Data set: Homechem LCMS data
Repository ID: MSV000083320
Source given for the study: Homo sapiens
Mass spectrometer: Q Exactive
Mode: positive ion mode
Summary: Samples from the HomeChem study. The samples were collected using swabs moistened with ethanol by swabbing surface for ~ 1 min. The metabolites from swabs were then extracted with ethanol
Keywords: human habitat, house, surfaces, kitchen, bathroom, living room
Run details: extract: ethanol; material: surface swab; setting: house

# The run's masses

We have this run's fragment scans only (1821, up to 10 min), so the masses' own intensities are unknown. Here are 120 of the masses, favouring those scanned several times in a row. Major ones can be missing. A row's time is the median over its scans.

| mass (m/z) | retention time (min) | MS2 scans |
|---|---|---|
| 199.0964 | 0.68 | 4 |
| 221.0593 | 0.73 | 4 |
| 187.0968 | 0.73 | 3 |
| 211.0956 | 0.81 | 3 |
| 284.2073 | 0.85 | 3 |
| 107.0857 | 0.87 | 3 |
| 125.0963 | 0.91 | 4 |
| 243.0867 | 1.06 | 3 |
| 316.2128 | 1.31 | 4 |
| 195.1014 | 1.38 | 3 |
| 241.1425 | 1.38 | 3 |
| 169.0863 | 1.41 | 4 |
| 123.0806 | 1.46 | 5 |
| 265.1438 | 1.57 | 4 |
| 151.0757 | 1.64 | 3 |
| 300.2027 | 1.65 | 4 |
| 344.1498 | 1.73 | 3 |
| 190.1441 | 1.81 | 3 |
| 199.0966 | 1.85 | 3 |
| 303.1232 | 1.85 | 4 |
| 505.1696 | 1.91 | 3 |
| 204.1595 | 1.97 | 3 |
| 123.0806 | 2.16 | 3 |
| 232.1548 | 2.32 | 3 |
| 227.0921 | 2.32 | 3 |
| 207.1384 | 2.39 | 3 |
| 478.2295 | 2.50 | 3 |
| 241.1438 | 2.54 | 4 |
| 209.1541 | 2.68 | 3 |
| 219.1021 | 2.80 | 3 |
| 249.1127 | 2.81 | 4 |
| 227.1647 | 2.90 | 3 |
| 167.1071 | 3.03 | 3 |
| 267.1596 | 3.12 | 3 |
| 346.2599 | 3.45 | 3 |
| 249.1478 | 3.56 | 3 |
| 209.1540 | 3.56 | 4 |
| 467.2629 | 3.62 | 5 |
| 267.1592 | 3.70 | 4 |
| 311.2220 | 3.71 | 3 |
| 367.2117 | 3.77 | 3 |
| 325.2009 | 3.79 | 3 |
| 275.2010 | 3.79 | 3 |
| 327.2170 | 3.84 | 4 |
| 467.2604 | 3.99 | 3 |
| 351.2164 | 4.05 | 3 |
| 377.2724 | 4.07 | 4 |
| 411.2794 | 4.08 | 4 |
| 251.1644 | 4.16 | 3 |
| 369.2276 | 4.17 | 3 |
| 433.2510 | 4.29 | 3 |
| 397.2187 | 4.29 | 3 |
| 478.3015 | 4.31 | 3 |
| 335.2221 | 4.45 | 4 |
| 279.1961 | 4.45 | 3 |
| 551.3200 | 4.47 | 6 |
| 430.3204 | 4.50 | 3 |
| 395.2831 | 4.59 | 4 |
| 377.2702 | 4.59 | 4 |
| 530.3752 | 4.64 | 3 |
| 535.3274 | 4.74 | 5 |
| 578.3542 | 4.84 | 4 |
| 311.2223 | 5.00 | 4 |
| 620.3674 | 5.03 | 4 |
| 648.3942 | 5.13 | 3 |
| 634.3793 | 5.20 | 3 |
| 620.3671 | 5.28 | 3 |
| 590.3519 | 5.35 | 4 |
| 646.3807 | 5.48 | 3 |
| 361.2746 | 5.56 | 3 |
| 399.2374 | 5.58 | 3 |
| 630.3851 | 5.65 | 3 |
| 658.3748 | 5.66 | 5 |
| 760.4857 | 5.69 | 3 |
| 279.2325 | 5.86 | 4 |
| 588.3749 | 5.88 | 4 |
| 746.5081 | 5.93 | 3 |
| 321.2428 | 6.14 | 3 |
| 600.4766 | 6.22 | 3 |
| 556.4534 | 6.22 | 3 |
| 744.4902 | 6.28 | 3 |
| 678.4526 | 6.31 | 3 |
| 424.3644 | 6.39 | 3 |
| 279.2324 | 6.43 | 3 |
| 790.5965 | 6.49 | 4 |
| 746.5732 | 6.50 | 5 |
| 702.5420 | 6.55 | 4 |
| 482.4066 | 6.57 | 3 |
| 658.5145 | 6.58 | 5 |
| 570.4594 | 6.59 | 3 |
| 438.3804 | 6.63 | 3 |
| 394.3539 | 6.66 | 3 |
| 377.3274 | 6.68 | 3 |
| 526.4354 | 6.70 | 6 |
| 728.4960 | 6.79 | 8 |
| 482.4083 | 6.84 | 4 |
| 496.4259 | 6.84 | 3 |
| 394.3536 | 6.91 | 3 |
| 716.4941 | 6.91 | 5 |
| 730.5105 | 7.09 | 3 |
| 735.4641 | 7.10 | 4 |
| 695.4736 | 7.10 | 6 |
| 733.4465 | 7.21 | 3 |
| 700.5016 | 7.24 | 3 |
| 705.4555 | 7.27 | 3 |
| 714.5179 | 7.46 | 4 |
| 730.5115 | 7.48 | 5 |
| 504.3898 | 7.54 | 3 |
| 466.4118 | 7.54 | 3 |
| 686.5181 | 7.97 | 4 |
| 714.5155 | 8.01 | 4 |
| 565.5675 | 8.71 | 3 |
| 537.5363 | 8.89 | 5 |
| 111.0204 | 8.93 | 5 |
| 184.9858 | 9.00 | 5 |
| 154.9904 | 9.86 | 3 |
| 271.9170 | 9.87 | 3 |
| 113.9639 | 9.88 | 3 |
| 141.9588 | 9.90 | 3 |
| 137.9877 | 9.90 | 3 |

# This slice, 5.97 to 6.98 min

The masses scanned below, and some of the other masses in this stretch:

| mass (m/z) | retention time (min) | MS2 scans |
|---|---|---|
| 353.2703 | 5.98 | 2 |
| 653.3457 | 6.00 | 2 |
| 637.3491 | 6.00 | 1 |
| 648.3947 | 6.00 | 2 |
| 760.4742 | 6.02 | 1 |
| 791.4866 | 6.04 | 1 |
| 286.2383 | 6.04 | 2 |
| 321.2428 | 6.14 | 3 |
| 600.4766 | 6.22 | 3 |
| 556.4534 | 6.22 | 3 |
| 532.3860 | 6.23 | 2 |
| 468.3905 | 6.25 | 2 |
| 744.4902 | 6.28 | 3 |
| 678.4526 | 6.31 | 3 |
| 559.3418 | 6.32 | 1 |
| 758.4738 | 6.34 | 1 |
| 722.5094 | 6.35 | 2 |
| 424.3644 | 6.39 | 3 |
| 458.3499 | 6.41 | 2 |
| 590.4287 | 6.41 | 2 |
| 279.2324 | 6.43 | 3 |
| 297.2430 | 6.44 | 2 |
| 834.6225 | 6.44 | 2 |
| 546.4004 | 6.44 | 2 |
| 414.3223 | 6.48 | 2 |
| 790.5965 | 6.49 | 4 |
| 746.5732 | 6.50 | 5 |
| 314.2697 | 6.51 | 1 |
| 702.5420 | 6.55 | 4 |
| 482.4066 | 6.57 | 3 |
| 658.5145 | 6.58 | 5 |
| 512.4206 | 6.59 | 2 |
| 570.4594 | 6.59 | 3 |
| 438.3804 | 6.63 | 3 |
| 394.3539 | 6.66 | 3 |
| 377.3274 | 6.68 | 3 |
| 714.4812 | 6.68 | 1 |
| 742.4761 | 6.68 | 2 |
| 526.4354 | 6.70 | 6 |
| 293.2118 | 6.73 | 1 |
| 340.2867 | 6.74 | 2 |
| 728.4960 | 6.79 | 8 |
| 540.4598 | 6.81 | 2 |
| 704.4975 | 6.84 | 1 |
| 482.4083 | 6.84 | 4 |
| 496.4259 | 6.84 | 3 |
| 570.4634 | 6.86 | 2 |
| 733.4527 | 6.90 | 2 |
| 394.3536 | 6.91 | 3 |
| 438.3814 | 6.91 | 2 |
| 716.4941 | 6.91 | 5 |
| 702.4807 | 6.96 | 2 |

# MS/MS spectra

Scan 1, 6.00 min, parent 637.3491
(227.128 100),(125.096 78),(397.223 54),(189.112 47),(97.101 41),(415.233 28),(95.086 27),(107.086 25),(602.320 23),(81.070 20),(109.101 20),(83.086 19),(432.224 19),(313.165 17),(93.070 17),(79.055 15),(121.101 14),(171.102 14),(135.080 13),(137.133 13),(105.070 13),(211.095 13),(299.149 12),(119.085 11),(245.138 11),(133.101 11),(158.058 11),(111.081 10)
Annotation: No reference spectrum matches. Tentative formulas, best first: C36H49N2O8+, score 0.13. Small ions: 171.102 C9H15O3+, 137.133 C10H17+, 119.085 C9H11+, 111.081 C7H11O+, 109.101 C8H13+, 107.086 C8H11+, 105.070 C8H9+, 97.101 C7H13+, 95.086 C7H11+, 93.070 C7H9+, 83.086 C6H11+, 81.070 C6H9+, 79.055 C6H7+.

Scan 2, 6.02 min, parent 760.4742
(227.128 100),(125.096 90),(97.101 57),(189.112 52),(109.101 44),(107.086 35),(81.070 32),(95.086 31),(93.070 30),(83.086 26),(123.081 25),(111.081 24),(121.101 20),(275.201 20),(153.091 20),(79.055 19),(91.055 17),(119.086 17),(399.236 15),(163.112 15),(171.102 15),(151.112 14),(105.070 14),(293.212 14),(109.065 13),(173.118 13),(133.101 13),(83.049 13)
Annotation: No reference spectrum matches. Formula: undetermined. Small ions: 173.118 C9H17O3+, 171.102 C9H15O3+, 163.112 C11H15O+, 151.112 C10H15O+, 119.086 C9H11+, 111.081 C7H11O+, 109.101 C8H13+, 109.065 C7H9O+, 107.086 C8H11+, 105.070 C8H9+, 97.101 C7H13+, 95.086 C7H11+, 93.070 C7H9+, 91.055 C7H7+, 83.086 C6H11+, 83.049 C5H7O+, 81.070 C6H9+, 79.055 C6H7+.

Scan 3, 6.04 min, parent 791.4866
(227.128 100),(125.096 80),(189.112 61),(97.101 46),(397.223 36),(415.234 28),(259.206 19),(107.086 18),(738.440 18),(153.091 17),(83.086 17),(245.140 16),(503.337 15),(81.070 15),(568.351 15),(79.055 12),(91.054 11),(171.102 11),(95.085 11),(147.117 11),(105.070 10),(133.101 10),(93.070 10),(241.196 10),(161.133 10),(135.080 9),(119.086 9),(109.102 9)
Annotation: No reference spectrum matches. Formula: undetermined. Small ions: 171.102 C9H15O3+, 161.133 C12H17+, 147.117 C11H15+, 119.086 C9H11+, 109.102 C8H13+, 107.086 C8H11+, 105.070 C8H9+, 97.101 C7H13+, 95.085 C7H11+, 93.070 C7H9+, 91.054 C7H7+, 83.086 C6H11+, 81.070 C6H9+, 79.055 C6H7+.

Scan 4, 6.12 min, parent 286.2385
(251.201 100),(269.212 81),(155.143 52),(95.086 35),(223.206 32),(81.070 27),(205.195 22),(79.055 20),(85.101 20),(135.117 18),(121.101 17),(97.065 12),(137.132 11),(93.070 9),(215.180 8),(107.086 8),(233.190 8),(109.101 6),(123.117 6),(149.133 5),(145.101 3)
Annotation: Composition C16H32NO3+; not identified further.
Annotated peaks:
79.055: C6H7+
81.070: C6H9+
85.101: C6H13+
93.070: C7H9+
95.086: C7H11+
97.065: C6H9O+
107.086: C8H11+
109.101: C8H13+
123.117: C9H15+
135.117: C10H15+
137.132: C10H17+
149.133: C11H17+
155.143: C10H19O+
205.195: C15H25+
215.180: C16H23+
223.206: C15H27O+ loss of CH5NO2
233.190: C16H25O+ loss of 2 H2O + NH3
251.201: C16H27O2+ loss of H2O + NH3
269.212: C16H29O3+ loss of NH3

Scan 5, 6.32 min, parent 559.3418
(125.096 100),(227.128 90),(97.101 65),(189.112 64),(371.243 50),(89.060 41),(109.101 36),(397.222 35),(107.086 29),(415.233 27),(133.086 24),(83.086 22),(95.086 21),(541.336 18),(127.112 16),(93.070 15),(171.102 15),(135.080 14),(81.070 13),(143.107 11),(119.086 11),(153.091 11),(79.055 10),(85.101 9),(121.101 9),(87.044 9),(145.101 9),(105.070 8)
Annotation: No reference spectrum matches. Tentative formulas, best first: C29H52O8P+, score 0.11. Small ions: 171.102 C9H15O3+, 145.101 C11H13+, 143.107 C8H15O2+, 127.112 C8H15O+, 119.086 C9H11+, 109.101 C8H13+, 107.086 C8H11+, 105.070 C8H9+, 97.101 C7H13+, 95.086 C7H11+, 93.070 C7H9+, 89.060 C4H9O2+, 87.044 C4H7O2+, 85.101 C6H13+, 83.086 C6H11+, 81.070 C6H9+, 79.055 C6H7+.

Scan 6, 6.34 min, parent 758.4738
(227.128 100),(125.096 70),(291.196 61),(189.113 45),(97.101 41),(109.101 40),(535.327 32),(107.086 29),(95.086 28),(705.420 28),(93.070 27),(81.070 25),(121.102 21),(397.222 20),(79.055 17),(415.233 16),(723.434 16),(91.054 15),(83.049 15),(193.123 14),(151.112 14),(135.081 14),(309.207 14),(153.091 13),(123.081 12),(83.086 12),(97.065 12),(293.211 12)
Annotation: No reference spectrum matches. Tentative formulas, best first: C41H70NNaO8P+, score 0.17. Small ions: 151.112 C10H15O+, 109.101 C8H13+, 107.086 C8H11+, 97.101 C7H13+, 97.065 C6H9O+, 95.086 C7H11+, 93.070 C7H9+, 91.054 C7H7+, 83.086 C6H11+, 83.049 C5H7O+, 81.070 C6H9+, 79.055 C6H7+.

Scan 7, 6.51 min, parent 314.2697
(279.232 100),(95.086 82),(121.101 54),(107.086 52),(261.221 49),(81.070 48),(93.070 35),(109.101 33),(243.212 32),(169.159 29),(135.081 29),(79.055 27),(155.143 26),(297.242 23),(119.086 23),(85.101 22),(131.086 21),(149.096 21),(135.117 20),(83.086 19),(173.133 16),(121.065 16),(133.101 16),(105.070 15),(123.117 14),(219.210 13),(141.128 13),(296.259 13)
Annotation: Likely formula C18H32O3 ([M+NH4]+, ion C18H36NO3+).
Annotated peaks:
79.055: C6H7+
81.070: C6H9+
83.086: C6H11+
85.101: C6H13+
93.070: C7H9+
95.086: C7H11+
105.070: C8H9+
107.086: C8H11+
109.101: C8H13+
119.086: C9H11+
121.065: C8H9O+
123.117: C9H15+
131.086: C10H11+
135.117: C10H15+
141.128: C9H17O+
149.096: C10H13O+
155.143: C10H19O+
169.159: C11H21O+
219.210: C16H27+
243.212: C18H27+
261.221: C18H29O+ loss of 2 H2O + NH3
279.232: C18H31O2+ loss of H2O + NH3
296.259: C18H34NO2+ loss of H2O
297.242: C18H33O3+ loss of NH3

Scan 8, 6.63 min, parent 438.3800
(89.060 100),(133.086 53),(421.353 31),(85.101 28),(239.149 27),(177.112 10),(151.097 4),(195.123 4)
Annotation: Likely formula C23H48O6 ([M+NH4]+, ion C23H52NO6+). Class: Organooxygen compounds.
Annotated peaks:
85.101: C6H13+
151.097: C6H15O4+
239.149: C10H23O6+
421.353: C23H49O6+ loss of NH3

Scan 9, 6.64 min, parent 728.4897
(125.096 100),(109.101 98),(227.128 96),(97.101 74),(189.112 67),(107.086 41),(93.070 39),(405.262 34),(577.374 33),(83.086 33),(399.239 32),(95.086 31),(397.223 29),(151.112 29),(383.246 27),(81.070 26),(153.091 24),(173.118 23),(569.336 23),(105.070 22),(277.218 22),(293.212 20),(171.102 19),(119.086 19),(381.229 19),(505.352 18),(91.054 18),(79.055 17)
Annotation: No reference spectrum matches. Formula: undetermined. Small ions: 173.118 C9H17O3+, 171.102 C9H15O3+, 151.112 C10H15O+, 119.086 C9H11+, 109.101 C8H13+, 107.086 C8H11+, 105.070 C8H9+, 97.101 C7H13+, 95.086 C7H11+, 93.070 C7H9+, 91.054 C7H7+, 83.086 C6H11+, 81.070 C6H9+, 79.055 C6H7+.

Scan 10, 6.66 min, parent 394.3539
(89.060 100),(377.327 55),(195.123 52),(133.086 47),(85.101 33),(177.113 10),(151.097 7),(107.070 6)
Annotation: Likely formula C21H44O5 ([M+NH4]+, ion C21H48NO5+). Class: Organooxygen compounds.
Ranked candidates for C21H44O5 [M+NH4]+:
2-[2-[2-(2-tridecoxyethoxy)ethoxy]ethoxy]ethanol, CCCCCCCCCCCCCOCCOCCOCCOCCO: 39%
2-[2-[2-[2-(11-methyldodecoxy)ethoxy]ethoxy]ethoxy]ethanol, CC(C)CCCCCCCCCCOCCOCCOCCOCCO: 11%
CCCCCCCCCC(C)CCOCCOCCOCCOCCO (in silico): 3%
not listed: 47%
Annotated peaks:
85.101: C6H13+
107.070: C4H11O3+
151.097: C6H15O4+
195.123: C8H19O5+
377.327: C21H45O5+ loss of NH3

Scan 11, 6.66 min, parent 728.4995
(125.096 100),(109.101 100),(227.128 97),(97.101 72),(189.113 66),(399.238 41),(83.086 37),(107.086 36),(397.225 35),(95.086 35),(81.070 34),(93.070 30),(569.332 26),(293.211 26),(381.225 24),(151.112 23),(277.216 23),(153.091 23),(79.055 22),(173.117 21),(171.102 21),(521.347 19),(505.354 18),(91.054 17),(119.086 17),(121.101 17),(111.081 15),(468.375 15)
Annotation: Composition C39H70NO11+; not identified further.
Annotated peaks:
79.055: C6H7+
81.070: C6H9+
83.086: C6H11+
91.054: C7H7+
93.070: C7H9+
95.086: C7H11+
97.101: C7H13+
107.086: C8H11+
109.101: C8H13+
111.081: C7H11O+
119.086: C9H11+
151.112: C10H15O+
153.091: C9H13O2+
171.102: C9H15O3+
173.117: C9H17O3+
189.113: C9H17O4+
227.128: C12H19O4+
277.216: C18H29O2+
293.211: C18H29O3+
397.225: C24H31NO4+•
399.238: C21H35O7+
505.354: C30H49O6+
521.347: C30H49O7+
569.332: C30H49O10+

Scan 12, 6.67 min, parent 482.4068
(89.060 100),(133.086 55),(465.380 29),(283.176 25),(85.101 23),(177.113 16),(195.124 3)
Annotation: Likely formula C25H52O7 ([M+NH4]+, ion C25H56NO7+). Class: Organooxygen compounds.
Annotated peaks:
85.101: C6H13+
283.176: C12H27O7+
465.380: C25H53O7+ loss of NH3

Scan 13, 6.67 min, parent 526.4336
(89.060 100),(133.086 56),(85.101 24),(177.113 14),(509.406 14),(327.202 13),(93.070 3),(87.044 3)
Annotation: Likely formula C27H56O8 ([M+NH4]+, ion C27H60NO8+). Class: Organooxygen compounds.
Ranked candidates for C27H56O8 [M+NH4]+:
CCCCCCCCCCCCCOCCOCCOCCOCCOCCOCCOCCO: 19%
CCCCCCCCCCCC(C)OCCOCCOCCOCCOCCOCCOCCO (in silico): 10%
not listed: 71%
Annotated peaks:
85.101: C6H13+
327.202: C14H31O8+
509.406: C27H57O8+ loss of NH3

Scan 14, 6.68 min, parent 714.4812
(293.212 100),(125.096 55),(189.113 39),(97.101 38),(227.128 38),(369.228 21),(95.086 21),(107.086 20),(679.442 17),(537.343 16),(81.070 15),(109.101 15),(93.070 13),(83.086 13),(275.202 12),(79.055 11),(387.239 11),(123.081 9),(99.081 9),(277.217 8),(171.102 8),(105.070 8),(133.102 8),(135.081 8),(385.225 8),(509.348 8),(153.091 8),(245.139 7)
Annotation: Likely formula C38H64O11 ([M+NH4]+, ion C38H68NO11+).
Annotated peaks:
79.055: C6H7+
81.070: C6H9+
83.086: C6H11+
93.070: C7H9+
95.086: C7H11+
97.101: C7H13+
99.081: C6H11O+
105.070: C8H9+
107.086: C8H11+
109.101: C8H13+
153.091: C9H13O2+
171.102: C9H15O3+
189.113: C9H17O4+
227.128: C12H19O4+
245.139: C12H21O5+
275.202: C18H27O2+
277.217: C18H29O2+
293.212: C18H29O3+
369.228: C20H33O6+
387.239: C20H35O7+
509.348: C29H49O7+
537.343: C30H49O8+
679.442: C38H63O10+ loss of H2O + NH3

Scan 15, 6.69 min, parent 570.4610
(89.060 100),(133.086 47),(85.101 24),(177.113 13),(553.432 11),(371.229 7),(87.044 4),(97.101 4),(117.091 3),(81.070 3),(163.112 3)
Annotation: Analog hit: Polidocanol | CCCCCCCCCCCCOCCOCCOCCOCCOCCOCCOCCOCCOCCO | [M+NH4]+ | delta -30.0106 | -CH2O. Ion C29H64NO9+, neutral C29H60O9. Treat the relationship as a lead only.
Annotated peaks:
85.101: C6H13+
87.044: C4H7O2+
89.060: C4H9O2+
97.101: C7H13+
117.091: C6H13O2+
177.113: C8H17O4+
371.229: C16H35O9+
553.432: C29H61O9+ loss of NH3

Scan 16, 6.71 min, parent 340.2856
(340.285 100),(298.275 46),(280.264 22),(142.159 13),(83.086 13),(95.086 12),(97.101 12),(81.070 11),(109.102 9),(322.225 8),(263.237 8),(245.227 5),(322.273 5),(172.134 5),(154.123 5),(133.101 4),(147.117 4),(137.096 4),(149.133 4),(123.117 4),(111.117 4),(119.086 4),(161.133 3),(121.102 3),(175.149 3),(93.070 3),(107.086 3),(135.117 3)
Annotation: Composition C20H38NO3+; not identified further.
Annotated peaks:
81.070: C6H9+
83.086: C6H11+
93.070: C7H9+
95.086: C7H11+
97.101: C7H13+
107.086: C8H11+
109.102: C8H13+
111.117: C8H15+
119.086: C9H11+
123.117: C9H15+
135.117: C10H15+
137.096: C9H13O+
142.159: C9H20N+
147.117: C11H15+
149.133: C11H17+
154.123: C9H16NO+
161.133: C12H17+
172.134: C9H18NO2+
175.149: C13H19+
245.227: C18H29+
263.237: C18H31O+ loss of C2H7NO2
280.264: C18H34NO+ loss of C2H4O2
298.275: C18H36NO2+ loss of C2H2O
340.285: C20H38NO3+ (precursor)

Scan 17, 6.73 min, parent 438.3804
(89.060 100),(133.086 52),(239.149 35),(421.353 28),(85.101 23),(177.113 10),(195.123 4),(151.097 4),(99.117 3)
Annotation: Likely formula C23H48O6 ([M+NH4]+, ion C23H52NO6+). Class: Organooxygen compounds.
Annotated peaks:
85.101: C6H13+
239.149: C10H23O6+
421.353: C23H49O6+ loss of NH3

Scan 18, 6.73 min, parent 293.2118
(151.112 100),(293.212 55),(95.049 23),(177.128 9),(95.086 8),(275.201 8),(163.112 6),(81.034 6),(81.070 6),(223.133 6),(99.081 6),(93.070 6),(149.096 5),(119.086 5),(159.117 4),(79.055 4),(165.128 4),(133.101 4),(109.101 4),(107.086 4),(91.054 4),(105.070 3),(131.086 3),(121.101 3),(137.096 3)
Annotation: Composition C18H29O3+; not identified further.
Annotated peaks:
79.055: C6H7+
81.034: C5H5O+
81.070: C6H9+
93.070: C7H9+
95.049: C6H7O+
95.086: C7H11+
99.081: C6H11O+
119.086: C9H11+
149.096: C10H13O+
151.112: C10H15O+
159.117: C12H15+
163.112: C11H15O+
165.128: C11H17O+
177.128: C12H17O+
223.133: C13H19O3+ loss of C5H10
275.201: C18H27O2+ loss of H2O
293.212: C18H29O3+ (precursor)

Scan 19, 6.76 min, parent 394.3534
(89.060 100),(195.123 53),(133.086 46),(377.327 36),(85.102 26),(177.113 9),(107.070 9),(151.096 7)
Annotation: Likely formula C21H44O5 ([M+NH4]+, ion C21H48NO5+). Class: Organooxygen compounds.
Ranked candidates for C21H44O5 [M+NH4]+:
2-[2-[2-(2-tridecoxyethoxy)ethoxy]ethoxy]ethanol, CCCCCCCCCCCCCOCCOCCOCCOCCO: 13%
2-[2-[2-(2-tridecan-7-yloxyethoxy)ethoxy]ethoxy]ethanol, CCCCCCC(CCCCCC)OCCOCCOCCOCCO: 6%
CCCCCCCCCCCC(C)OCCOCCOCCOCCO (in silico): 4%
not listed: 77%
Annotated peaks:
85.102: C6H13+
107.070: C4H11O3+
151.096: C6H15O4+
195.123: C8H19O5+
377.327: C21H45O5+ loss of NH3

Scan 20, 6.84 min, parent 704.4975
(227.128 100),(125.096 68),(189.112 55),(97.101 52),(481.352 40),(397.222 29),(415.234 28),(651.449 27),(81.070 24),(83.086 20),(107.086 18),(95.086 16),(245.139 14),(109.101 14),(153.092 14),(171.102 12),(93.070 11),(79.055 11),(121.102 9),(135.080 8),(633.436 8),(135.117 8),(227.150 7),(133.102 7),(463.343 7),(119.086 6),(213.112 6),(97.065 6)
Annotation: Likely formula C37H66O11 ([M+NH4]+, ion C37H70NO11+).
Annotated peaks:
79.055: C6H7+
81.070: C6H9+
83.086: C6H11+
93.070: C7H9+
95.086: C7H11+
97.065: C6H9O+
97.101: C7H13+
107.086: C8H11+
109.101: C8H13+
119.086: C9H11+
135.117: C10H15+
153.092: C9H13O2+
171.102: C9H15O3+
189.112: C9H17O4+
213.112: C11H17O4+
227.128: C12H19O4+
245.139: C12H21O5+
415.234: C21H35O8+
481.352: C28H49O6+
633.436: C37H61O8+
651.449: C37H63O9+ loss of 2 H2O + NH3

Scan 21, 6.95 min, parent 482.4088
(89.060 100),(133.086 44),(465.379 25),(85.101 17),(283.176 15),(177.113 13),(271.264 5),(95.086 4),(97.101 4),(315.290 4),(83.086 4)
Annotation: Likely formula C25H52O7 ([M+NH4]+, ion C25H56NO7+). Class: Organooxygen compounds.
Annotated peaks:
85.101: C6H13+
95.086: C7H11+
283.176: C12H27O7+
465.379: C25H53O7+ loss of NH3

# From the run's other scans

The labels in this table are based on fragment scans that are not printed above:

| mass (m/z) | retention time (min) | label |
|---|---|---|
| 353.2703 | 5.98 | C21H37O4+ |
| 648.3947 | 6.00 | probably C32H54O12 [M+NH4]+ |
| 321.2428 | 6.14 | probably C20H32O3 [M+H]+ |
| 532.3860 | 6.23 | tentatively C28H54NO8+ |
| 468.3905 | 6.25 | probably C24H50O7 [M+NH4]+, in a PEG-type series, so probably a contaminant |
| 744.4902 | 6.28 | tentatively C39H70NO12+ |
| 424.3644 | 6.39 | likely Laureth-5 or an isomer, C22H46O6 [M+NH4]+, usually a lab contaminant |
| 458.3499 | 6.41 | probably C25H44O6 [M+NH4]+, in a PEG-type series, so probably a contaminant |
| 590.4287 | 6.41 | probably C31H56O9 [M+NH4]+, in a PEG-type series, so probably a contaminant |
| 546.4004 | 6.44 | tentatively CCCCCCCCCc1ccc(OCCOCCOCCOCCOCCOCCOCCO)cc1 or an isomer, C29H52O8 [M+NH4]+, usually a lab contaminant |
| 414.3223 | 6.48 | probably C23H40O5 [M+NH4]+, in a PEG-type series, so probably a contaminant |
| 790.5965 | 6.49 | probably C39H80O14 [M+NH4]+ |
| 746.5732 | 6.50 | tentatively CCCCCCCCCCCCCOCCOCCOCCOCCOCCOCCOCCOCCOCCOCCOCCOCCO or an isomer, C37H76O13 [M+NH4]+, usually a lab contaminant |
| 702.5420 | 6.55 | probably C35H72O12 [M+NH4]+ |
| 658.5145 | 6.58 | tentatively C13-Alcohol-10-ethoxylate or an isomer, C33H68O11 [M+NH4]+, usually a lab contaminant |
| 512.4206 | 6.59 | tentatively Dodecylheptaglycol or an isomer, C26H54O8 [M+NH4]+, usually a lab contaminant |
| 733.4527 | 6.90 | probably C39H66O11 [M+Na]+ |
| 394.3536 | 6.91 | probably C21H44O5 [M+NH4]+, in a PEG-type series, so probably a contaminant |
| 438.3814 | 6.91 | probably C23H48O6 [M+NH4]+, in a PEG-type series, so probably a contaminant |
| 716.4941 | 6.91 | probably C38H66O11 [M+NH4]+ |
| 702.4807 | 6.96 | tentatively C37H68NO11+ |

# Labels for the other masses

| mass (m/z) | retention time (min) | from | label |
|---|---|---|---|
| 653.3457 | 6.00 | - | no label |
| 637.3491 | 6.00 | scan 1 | no label |
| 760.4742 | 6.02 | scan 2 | no label |
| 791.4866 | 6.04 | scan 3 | no label |
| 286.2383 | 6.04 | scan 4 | C16H32NO3+ |
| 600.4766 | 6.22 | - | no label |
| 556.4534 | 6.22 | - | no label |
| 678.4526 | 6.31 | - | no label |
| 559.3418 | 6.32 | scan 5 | no label |
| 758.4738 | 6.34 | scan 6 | no label |
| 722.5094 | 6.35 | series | probably a PEG-type polymer or detergent, in a series 44.026 Da apart in neutral mass |
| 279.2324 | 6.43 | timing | probably [M+H-H2O]+ of the molecule that gives 314.2697 (C18H32O3) |
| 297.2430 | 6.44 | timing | probably [M+H]+ of the molecule that gives 314.2697 (C18H32O3) |
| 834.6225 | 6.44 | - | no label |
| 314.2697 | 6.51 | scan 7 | probably C18H32O3 [M+NH4]+ |
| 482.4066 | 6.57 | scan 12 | probably C25H52O7 [M+NH4]+, in a PEG-type series, so probably a contaminant |
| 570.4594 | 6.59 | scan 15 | probably C29H60O9 [M+NH4]+ |
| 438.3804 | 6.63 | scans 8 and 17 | probably C23H48O6 [M+NH4]+, in a PEG-type series, so probably a contaminant |
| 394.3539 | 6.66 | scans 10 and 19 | probably C21H44O5 [M+NH4]+, in a PEG-type series, so probably a contaminant |
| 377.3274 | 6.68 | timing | probably [M+H]+ of the molecule that gives 394.3539 (C21H44O5), in a PEG-type series, so probably a contaminant |
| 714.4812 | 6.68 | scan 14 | probably C38H64O11 [M+NH4]+ |
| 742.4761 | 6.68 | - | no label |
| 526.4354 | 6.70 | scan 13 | probably C27H56O8 [M+NH4]+, in a PEG-type series, so probably a contaminant |
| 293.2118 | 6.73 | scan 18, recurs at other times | C18H29O3+ (perhaps background, or a peak's tail) |
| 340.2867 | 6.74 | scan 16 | C20H38NO3+ |
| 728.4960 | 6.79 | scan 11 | C39H70NO11+ |
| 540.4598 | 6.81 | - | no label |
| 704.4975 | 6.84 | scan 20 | probably C37H66O11 [M+NH4]+ |
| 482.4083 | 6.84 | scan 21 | probably C25H52O7 [M+NH4]+, in a PEG-type series, so probably a contaminant |
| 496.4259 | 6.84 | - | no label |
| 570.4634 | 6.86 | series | probably a PEG-type polymer or detergent, in a series 44.026 Da apart in neutral mass |

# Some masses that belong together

- At 6.51 min, 3 masses probably come from one molecule, C18H32O3: 314.2697 [M+NH4]+, 297.2430 [M+H]+ and 279.2324 [M+H-H2O]+.
- At 6.66 min, 2 masses probably come from one molecule, C21H44O5, in a PEG-type series, so probably a contaminant: 394.3539 [M+NH4]+ and 377.3274 [M+H]+.